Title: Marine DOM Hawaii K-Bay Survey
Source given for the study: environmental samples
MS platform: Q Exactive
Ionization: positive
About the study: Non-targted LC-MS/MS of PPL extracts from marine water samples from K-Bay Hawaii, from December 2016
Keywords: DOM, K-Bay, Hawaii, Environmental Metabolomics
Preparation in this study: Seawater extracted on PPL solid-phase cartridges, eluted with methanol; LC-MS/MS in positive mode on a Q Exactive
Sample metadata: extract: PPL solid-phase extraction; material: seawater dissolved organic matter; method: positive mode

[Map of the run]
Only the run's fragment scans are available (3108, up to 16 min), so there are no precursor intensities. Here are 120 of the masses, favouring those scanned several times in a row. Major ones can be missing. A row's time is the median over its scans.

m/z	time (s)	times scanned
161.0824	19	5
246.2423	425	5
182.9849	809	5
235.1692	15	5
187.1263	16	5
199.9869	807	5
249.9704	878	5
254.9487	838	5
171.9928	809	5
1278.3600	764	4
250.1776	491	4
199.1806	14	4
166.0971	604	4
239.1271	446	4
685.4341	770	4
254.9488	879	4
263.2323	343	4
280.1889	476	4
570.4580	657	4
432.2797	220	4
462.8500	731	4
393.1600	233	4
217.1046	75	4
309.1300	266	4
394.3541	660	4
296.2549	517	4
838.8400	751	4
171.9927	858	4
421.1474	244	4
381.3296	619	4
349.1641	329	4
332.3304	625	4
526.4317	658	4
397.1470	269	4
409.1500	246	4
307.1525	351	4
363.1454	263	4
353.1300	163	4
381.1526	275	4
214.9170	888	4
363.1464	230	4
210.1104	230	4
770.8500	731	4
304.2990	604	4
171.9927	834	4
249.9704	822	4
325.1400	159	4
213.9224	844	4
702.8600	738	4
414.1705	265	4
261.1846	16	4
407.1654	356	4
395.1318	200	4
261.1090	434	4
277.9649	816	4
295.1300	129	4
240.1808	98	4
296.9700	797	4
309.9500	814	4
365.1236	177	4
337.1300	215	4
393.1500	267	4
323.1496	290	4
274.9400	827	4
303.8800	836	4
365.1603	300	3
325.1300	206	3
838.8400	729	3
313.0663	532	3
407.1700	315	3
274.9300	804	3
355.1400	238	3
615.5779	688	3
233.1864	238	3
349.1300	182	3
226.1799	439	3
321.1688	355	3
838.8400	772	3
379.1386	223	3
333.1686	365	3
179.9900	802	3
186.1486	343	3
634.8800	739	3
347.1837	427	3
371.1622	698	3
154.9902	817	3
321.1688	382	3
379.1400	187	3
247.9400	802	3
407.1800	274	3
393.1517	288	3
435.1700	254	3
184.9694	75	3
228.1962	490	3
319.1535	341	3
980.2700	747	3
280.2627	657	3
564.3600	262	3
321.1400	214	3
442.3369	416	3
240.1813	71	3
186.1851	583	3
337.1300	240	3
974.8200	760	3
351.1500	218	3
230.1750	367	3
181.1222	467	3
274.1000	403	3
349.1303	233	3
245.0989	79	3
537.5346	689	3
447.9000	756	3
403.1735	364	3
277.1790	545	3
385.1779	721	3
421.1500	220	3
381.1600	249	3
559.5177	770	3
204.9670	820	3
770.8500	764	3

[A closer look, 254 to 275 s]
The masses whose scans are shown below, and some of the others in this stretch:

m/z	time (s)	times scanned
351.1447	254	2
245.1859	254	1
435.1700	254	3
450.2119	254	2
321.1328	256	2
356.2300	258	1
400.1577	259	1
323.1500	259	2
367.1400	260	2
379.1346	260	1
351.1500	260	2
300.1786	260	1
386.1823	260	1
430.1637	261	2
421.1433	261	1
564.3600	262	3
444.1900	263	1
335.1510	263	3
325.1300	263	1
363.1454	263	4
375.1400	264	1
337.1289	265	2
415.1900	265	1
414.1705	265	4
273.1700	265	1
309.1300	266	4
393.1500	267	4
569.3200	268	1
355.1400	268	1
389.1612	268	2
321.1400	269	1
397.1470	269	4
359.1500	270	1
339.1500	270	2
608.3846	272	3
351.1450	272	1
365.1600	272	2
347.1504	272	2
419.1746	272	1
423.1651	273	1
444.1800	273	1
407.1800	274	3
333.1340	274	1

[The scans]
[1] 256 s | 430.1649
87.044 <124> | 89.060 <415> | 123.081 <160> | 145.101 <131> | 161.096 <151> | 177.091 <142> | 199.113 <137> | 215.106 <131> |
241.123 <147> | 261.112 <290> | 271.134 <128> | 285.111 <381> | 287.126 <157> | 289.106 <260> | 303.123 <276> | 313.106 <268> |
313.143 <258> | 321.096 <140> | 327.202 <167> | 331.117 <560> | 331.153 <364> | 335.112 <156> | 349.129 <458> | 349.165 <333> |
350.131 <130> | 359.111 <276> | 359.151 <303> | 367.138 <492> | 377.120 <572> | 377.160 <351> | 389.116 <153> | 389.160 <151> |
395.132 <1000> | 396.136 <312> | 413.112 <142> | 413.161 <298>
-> Small ions: 145.101 C11H13+, 89.060 C4H9O2+, 87.044 C4H7O2+. Commonly read as 89.060 (polyethylene glycol unit), though other structures fit. No confident formula. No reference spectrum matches.

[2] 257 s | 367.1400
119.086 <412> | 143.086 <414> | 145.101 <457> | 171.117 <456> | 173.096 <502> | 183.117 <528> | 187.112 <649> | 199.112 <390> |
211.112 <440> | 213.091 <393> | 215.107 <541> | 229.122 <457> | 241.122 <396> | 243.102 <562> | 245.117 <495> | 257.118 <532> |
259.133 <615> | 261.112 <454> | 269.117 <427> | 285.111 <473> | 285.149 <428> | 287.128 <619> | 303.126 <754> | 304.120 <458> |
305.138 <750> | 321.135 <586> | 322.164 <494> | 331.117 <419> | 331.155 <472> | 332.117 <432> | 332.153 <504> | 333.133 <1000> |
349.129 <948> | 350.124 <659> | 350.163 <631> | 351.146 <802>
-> Likely metal adduct ion.

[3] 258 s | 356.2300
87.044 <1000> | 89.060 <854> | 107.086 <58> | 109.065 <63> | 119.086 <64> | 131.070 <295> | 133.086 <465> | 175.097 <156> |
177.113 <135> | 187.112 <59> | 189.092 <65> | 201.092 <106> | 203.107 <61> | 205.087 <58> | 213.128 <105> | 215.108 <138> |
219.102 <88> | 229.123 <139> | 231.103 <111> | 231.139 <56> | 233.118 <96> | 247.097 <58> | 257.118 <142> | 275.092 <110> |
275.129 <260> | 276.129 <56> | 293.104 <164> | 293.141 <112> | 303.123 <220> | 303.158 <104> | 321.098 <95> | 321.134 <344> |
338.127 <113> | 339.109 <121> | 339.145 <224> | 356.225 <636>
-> Small ions: 119.086 C9H11+, 109.065 C7H9O+, 107.086 C8H11+, 89.060 C4H9O2+, 87.044 C4H7O2+. Commonly read as 89.060 (polyethylene glycol unit), though other structures fit. No confident formula. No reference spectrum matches.

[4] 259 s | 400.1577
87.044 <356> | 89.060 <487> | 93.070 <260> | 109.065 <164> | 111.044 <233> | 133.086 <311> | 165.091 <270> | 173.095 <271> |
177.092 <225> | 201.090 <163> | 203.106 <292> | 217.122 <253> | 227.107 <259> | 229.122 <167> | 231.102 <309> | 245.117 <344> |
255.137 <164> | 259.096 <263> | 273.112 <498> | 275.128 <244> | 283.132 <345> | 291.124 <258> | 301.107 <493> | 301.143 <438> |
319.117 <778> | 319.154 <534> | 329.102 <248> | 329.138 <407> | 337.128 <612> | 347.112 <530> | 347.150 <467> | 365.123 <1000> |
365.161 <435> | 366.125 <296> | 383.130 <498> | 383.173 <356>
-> Likely metal adduct ion.

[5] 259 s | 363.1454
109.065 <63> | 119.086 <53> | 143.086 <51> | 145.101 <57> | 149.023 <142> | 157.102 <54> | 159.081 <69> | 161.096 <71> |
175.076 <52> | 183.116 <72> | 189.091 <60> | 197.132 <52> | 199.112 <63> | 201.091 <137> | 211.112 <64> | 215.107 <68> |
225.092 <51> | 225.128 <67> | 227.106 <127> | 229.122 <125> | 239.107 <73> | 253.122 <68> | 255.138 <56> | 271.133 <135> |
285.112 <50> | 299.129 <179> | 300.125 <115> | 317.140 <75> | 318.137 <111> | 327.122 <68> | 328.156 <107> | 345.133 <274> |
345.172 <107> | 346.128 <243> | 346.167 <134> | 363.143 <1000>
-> Ion formula probably C19H23O7+. A better scan would help confirm this.
Chance of each structure for C19H22O7 [M+H]+: Nagilactone C, CC(C)c1oc(=O)cc2c1C(O)C1OC(=O)C3(C)C(O)C4OC4C2(C)C13: 9%; Diosbulbin C, CC12CC(c3ccoc3)OC13CC(OC3=O)C1C(C(=O)O)CC(O)CC12: 3%; CC(CO)C1OC(=O)C=C2C3(C)CC4OC4C4(C)C(=O)OC(C34)C3OC213: 3%; not listed: 85%
Assigned peaks: 109.065 C7H9O+; 119.086 C9H11+; 143.086 C11H11+; 145.101 C11H13+; 149.023 C8H5O3+; 157.102 C12H13+; 159.081 C11H11O+; 161.096 C11H13O+; 175.076 C11H11O2+; 183.116 C14H15+; 189.091 C12H13O2+; 197.132 C15H17+; 199.112 C14H15O+; 201.091 C13H13O2+; 211.112 C15H15O+; 215.107 C14H15O2+; 225.092 C15H13O2+; 225.128 C16H17O+; 227.106 C15H15O2+; 229.122 C15H17O2+; 239.107 C16H15O2+; 253.122 C17H17O2+; 255.138 C17H19O2+; 271.133 C17H19O3+ (loss of C2H4O4); 285.112 C17H17O4+ (loss of C2H6O3); 299.129 C18H19O4+ (loss of CH2O2 + H2O); 317.140 C18H21O5+ (loss of CH2O2); 327.122 C19H19O5+ (loss of 2 H2O); 345.133 C19H21O6+ (loss of H2O); 363.143 C19H23O7+ precursor

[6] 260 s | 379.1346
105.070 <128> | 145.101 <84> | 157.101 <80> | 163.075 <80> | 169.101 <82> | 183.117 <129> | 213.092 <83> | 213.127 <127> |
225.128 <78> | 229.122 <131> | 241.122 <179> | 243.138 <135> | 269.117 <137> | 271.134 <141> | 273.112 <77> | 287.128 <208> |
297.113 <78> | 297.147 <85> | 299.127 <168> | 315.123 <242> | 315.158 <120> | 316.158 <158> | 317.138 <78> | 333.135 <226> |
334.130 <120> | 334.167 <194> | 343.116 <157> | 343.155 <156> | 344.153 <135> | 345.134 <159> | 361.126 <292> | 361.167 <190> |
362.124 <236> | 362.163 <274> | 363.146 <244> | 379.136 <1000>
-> Mass differences fit H2O to 361.126. Small ions: 169.101 C13H13+, 157.101 C12H13+, 145.101 C11H13+, 105.070 C8H9+. No confident formula. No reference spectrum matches.

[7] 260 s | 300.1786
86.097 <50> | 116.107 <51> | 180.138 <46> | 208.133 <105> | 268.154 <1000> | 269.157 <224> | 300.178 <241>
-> Ion formula probably C15H26NO5+. A better scan would help confirm this.
Assigned peaks: 86.097 C5H12N+; 116.107 C6H14NO+; 180.138 C11H18NO+; 208.133 C12H18NO2+ (loss of C3H8O3); 268.154 C14H22NO4+ (loss of CH4O); 300.178 C15H26NO5+ precursor

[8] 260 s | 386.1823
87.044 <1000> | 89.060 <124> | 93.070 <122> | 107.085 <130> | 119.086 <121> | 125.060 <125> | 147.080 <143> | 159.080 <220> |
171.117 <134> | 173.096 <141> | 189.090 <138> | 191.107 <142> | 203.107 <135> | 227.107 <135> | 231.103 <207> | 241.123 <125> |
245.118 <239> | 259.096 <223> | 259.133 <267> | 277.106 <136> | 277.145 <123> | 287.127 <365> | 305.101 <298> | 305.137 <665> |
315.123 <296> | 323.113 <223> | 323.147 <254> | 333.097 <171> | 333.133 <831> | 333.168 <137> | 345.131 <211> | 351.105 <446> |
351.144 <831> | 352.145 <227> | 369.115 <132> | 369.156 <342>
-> Ion C18H28NO8+, likely [M+NH4]+ of C18H24O8; structure open.
Assigned peaks: 87.044 C4H7O2+; 89.060 C4H9O2+; 93.070 C7H9+; 107.085 C8H11+; 119.086 C9H11+; 125.060 C7H9O2+; 147.080 C10H11O+; 159.080 C11H11O+; 171.117 C13H15+; 173.096 C12H13O+; 189.090 C12H13O2+; 191.107 C12H15O2+; 203.107 C13H15O2+; 227.107 C15H15O2+; 241.123 C16H17O2+; 245.118 C15H17O3+; 259.096 C15H15O4+; 259.133 C16H19O3+; 277.106 C15H17O5+; 277.145 C16H21O4+; 287.127 C17H19O4+; 305.101 C16H17O6+; 305.137 C17H21O5+; 315.123 C18H19O5+; 323.113 C16H19O7+; 323.147 C17H23O6+ (loss of CH5NO2); 333.133 C18H21O6+ (loss of 2 H2O + NH3); 351.144 C18H23O7+ (loss of H2O + NH3); 369.156 C18H25O8+ (loss of NH3)

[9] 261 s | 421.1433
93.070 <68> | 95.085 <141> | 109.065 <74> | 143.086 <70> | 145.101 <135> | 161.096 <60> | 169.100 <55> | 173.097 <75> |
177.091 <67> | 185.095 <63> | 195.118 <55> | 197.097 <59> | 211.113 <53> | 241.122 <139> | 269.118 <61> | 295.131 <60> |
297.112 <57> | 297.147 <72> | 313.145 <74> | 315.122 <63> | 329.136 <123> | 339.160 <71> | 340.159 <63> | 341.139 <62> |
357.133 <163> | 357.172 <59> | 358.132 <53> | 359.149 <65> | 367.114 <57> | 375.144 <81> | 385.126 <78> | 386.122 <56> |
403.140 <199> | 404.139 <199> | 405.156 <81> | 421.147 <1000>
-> Ion formula probably C19H26NaO9+. A better scan would help confirm this.
Assigned peaks: 93.070 C7H9+; 95.085 C7H11+; 109.065 C7H9O+; 143.086 C11H11+; 145.101 C11H13+; 161.096 C11H13O+; 173.097 C12H13O+; 177.091 C11H13O2+; 185.095 C13H13O+; 195.118 C15H15+; 197.097 C14H13O+; 211.113 C15H15O+; 241.122 C16H17O2+; 269.118 C17H17O3+; 295.131 C17H20NaO3+; 297.112 C18H17O4+; 297.147 C17H22NaO3+; 329.136 C17H22NaO5+ (loss of C2H4O4); 375.144 C18H24NaO7+ (loss of CH2O2); 421.147 C19H26NaO9+ precursor

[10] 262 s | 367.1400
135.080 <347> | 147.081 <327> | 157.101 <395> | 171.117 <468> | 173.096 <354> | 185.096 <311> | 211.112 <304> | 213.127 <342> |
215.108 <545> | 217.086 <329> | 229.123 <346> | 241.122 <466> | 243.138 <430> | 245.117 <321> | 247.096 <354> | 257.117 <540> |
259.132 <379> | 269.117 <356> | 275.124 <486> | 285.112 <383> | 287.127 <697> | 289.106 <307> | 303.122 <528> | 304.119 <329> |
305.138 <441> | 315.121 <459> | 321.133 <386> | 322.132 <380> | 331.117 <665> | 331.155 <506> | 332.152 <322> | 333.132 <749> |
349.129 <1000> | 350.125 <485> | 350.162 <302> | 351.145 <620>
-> Likely metal adduct ion.

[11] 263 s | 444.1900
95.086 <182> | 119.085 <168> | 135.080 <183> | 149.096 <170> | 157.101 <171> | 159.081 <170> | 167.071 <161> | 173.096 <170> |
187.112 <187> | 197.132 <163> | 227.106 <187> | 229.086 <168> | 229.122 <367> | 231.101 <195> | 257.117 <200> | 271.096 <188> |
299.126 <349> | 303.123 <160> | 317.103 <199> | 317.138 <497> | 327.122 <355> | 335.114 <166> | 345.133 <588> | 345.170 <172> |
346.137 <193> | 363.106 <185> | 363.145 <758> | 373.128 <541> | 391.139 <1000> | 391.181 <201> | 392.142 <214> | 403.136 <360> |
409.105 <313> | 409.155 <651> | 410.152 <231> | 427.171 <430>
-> Mass differences fit H2O + NH3 to 409.155. Small ions: 157.101 C12H13+, 119.085 C9H11+, 95.086 C7H11+. No confident formula. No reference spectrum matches.

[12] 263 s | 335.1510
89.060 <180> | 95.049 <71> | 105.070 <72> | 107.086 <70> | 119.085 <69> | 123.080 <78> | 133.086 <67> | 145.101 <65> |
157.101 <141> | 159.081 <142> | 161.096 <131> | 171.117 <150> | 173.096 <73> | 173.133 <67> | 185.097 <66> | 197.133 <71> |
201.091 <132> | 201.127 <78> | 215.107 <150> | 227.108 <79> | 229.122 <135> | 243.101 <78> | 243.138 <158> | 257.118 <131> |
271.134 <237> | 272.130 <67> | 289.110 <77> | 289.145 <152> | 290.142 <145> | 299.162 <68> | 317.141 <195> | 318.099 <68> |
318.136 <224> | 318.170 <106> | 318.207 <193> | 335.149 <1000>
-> Ion formula probably C18H23O6+. A better scan would help confirm this.
Assigned peaks: 89.060 C4H9O2+; 95.049 C6H7O+; 105.070 C8H9+; 107.086 C8H11+; 119.085 C9H11+; 123.080 C8H11O+; 133.086 C6H13O3+; 145.101 C11H13+; 157.101 C12H13+; 159.081 C11H11O+; 161.096 C11H13O+; 171.117 C13H15+; 173.096 C12H13O+; 173.133 C13H17+; 185.097 C13H13O+; 197.133 C15H17+; 201.091 C13H13O2+; 201.127 C14H17O+; 215.107 C14H15O2+; 227.108 C15H15O2+; 229.122 C15H17O2+; 243.101 C15H15O3+ (loss of C3H8O3); 243.138 C16H19O2+ (loss of C2H4O4); 257.118 C16H17O3+ (loss of C2H6O3); 271.134 C17H19O3+ (loss of CH2O2 + H2O); 289.145 C17H21O4+ (loss of CH2O2); 335.149 C18H23O6+ precursor

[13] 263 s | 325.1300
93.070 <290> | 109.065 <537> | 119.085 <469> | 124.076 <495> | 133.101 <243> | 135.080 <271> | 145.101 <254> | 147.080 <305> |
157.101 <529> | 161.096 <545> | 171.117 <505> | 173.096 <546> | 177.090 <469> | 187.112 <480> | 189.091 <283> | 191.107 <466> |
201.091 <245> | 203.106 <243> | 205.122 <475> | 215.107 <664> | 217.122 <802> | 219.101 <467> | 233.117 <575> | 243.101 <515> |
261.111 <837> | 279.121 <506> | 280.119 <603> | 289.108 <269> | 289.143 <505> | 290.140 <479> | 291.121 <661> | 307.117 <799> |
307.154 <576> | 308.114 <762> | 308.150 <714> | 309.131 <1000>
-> Reads as calcium adduct ion (CaC13H26O5Na+).

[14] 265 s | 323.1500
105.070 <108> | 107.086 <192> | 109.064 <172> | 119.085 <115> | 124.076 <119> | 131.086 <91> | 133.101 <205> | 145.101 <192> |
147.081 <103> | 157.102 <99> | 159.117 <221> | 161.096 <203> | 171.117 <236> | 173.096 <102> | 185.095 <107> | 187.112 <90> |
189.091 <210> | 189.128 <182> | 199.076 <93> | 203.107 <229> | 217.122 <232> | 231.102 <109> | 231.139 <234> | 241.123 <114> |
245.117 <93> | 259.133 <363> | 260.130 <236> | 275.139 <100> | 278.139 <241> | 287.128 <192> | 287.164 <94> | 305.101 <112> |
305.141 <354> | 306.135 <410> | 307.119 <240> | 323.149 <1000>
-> Reads as calcium adduct ion (CaC14H28O4Na+).

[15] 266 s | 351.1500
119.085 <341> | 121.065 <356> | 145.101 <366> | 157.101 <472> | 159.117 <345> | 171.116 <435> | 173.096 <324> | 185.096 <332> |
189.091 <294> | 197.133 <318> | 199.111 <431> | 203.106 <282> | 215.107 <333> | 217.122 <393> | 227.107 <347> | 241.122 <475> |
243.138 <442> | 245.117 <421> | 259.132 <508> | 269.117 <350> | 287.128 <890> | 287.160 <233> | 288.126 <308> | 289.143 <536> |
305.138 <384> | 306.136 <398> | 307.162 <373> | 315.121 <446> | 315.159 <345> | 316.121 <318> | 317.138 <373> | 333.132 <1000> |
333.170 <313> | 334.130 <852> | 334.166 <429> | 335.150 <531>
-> Reads as calcium adduct ion (CaC14H31O5S+).

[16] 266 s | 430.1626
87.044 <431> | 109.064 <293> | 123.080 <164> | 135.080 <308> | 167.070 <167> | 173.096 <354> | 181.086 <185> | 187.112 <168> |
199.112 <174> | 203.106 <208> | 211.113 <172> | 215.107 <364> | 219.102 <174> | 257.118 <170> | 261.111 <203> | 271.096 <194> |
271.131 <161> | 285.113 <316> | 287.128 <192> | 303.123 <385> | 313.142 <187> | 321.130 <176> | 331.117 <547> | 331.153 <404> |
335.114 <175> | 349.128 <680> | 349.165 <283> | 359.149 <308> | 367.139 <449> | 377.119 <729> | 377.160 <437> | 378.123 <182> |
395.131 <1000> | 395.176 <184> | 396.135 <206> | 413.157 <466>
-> Small ions: 87.044 C4H7O2+. No confident formula. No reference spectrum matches.

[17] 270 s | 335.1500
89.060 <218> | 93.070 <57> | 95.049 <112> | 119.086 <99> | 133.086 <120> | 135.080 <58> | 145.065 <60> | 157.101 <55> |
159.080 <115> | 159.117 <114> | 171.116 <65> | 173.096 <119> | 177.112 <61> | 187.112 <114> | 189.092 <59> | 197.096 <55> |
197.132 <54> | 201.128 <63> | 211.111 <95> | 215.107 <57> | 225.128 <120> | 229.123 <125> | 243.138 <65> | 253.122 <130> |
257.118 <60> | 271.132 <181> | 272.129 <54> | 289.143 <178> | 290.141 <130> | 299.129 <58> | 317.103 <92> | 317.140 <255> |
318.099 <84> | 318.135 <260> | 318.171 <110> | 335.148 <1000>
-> Ion formula probably C18H23O6+.
Assigned peaks: 89.060 C4H9O2+; 93.070 C7H9+; 95.049 C6H7O+; 119.086 C9H11+; 133.086 C6H13O3+; 135.080 C9H11O+; 145.065 C10H9O+; 157.101 C12H13+; 159.080 C11H11O+; 159.117 C12H15+; 171.116 C13H15+; 173.096 C12H13O+; 177.112 C8H17O4+; 187.112 C13H15O+; 189.092 C12H13O2+; 197.096 C14H13O+; 197.132 C15H17+; 201.128 C14H17O+; 211.111 C15H15O+; 215.107 C14H15O2+; 225.128 C16H17O+; 229.123 C15H17O2+; 243.138 C16H19O2+ (loss of C2H4O4); 253.122 C17H17O2+; 257.118 C16H17O3+ (loss of C2H6O3); 271.132 C17H19O3+ (loss of CH2O2 + H2O); 289.143 C17H21O4+ (loss of CH2O2); 299.129 C18H19O4+ (loss of 2 H2O); 317.140 C18H21O5+ (loss of H2O); 335.148 C18H23O6+ precursor

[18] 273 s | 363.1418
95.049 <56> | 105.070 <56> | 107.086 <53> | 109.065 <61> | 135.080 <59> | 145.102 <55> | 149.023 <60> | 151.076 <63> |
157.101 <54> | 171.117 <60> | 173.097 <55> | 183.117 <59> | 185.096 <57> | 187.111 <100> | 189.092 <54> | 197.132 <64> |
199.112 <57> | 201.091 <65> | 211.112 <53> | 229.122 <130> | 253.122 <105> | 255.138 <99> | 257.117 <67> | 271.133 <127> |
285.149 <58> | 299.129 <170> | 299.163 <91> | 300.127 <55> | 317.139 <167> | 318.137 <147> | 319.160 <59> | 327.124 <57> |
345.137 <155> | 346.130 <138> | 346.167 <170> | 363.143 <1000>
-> Ion C19H23O7+, likely [M+H]+ of C19H22O7; structure open. A better scan would help confirm this.
Chance of each structure for C19H22O7 [M+H]+: Nagilactone C, CC(C)c1oc(=O)cc2c1C(O)C1OC(=O)C3(C)C(O)C4OC4C2(C)C13: 6%; Diosbulbin C, CC12CC(c3ccoc3)OC13CC(OC3=O)C1C(C(=O)O)CC(O)CC12: 4%; CC(CO)C1OC(=O)C=C2C3(C)CC4OC4C4(C)C(=O)OC(C34)C3OC213: 3%; not listed: 87%
Assigned peaks: 95.049 C6H7O+; 105.070 C8H9+; 107.086 C8H11+; 109.065 C7H9O+; 135.080 C9H11O+; 145.102 C11H13+; 149.023 C8H5O3+; 151.076 C9H11O2+; 157.101 C12H13+; 171.117 C13H15+; 173.097 C12H13O+; 183.117 C14H15+; 185.096 C13H13O+; 187.111 C13H15O+; 189.092 C12H13O2+; 197.132 C15H17+; 199.112 C14H15O+; 201.091 C13H13O2+; 211.112 C15H15O+; 229.122 C15H17O2+; 253.122 C17H17O2+; 255.138 C17H19O2+; 257.117 C16H17O3+; 271.133 C17H19O3+ (loss of C2H4O4); 285.149 C18H21O3+ (loss of CH2O4); 299.129 C18H19O4+ (loss of CH2O2 + H2O); 317.139 C18H21O5+ (loss of CH2O2); 327.124 C19H19O5+ (loss of 2 H2O); 363.143 C19H23O7+ precursor

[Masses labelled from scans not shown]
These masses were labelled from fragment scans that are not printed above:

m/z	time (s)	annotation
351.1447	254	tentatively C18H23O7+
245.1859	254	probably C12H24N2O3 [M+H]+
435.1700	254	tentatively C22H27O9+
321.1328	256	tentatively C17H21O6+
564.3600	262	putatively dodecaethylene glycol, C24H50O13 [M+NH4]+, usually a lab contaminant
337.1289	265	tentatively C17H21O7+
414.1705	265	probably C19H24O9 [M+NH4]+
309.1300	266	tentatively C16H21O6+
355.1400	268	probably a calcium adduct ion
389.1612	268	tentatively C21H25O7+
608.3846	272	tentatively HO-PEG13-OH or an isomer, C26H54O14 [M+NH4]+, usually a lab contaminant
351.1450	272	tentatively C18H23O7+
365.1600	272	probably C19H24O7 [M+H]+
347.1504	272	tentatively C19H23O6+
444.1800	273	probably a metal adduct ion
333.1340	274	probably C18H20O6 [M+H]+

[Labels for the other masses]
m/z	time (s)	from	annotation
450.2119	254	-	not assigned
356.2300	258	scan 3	not assigned
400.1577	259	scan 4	probably a metal adduct ion
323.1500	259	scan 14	probably a calcium adduct ion
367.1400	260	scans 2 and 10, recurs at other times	probably a metal adduct ion (perhaps background, or a peak's tail)
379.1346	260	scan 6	not assigned
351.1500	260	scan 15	probably a calcium adduct ion
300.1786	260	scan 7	tentatively C15H26NO5+
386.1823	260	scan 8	probably C18H24O8 [M+NH4]+
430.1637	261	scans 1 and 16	not assigned
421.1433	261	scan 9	tentatively C19H26NaO9+
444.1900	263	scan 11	not assigned
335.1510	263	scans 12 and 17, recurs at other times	tentatively C18H23O6+ (perhaps background, or a peak's tail)
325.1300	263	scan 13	probably a calcium adduct ion
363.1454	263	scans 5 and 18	probably C19H22O7 [M+H]+
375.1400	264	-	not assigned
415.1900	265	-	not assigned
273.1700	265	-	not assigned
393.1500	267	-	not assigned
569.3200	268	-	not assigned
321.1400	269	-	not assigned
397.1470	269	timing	probably [M+H]+ of the molecule that gives 414.1705 (C19H24O9)
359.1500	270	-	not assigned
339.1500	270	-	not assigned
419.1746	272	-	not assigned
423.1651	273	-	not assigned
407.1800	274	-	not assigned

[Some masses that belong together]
- At 265 s, 2 masses probably come from one molecule, C19H24O9: 414.1705 [M+NH4]+ and 397.1470 [M+H]+.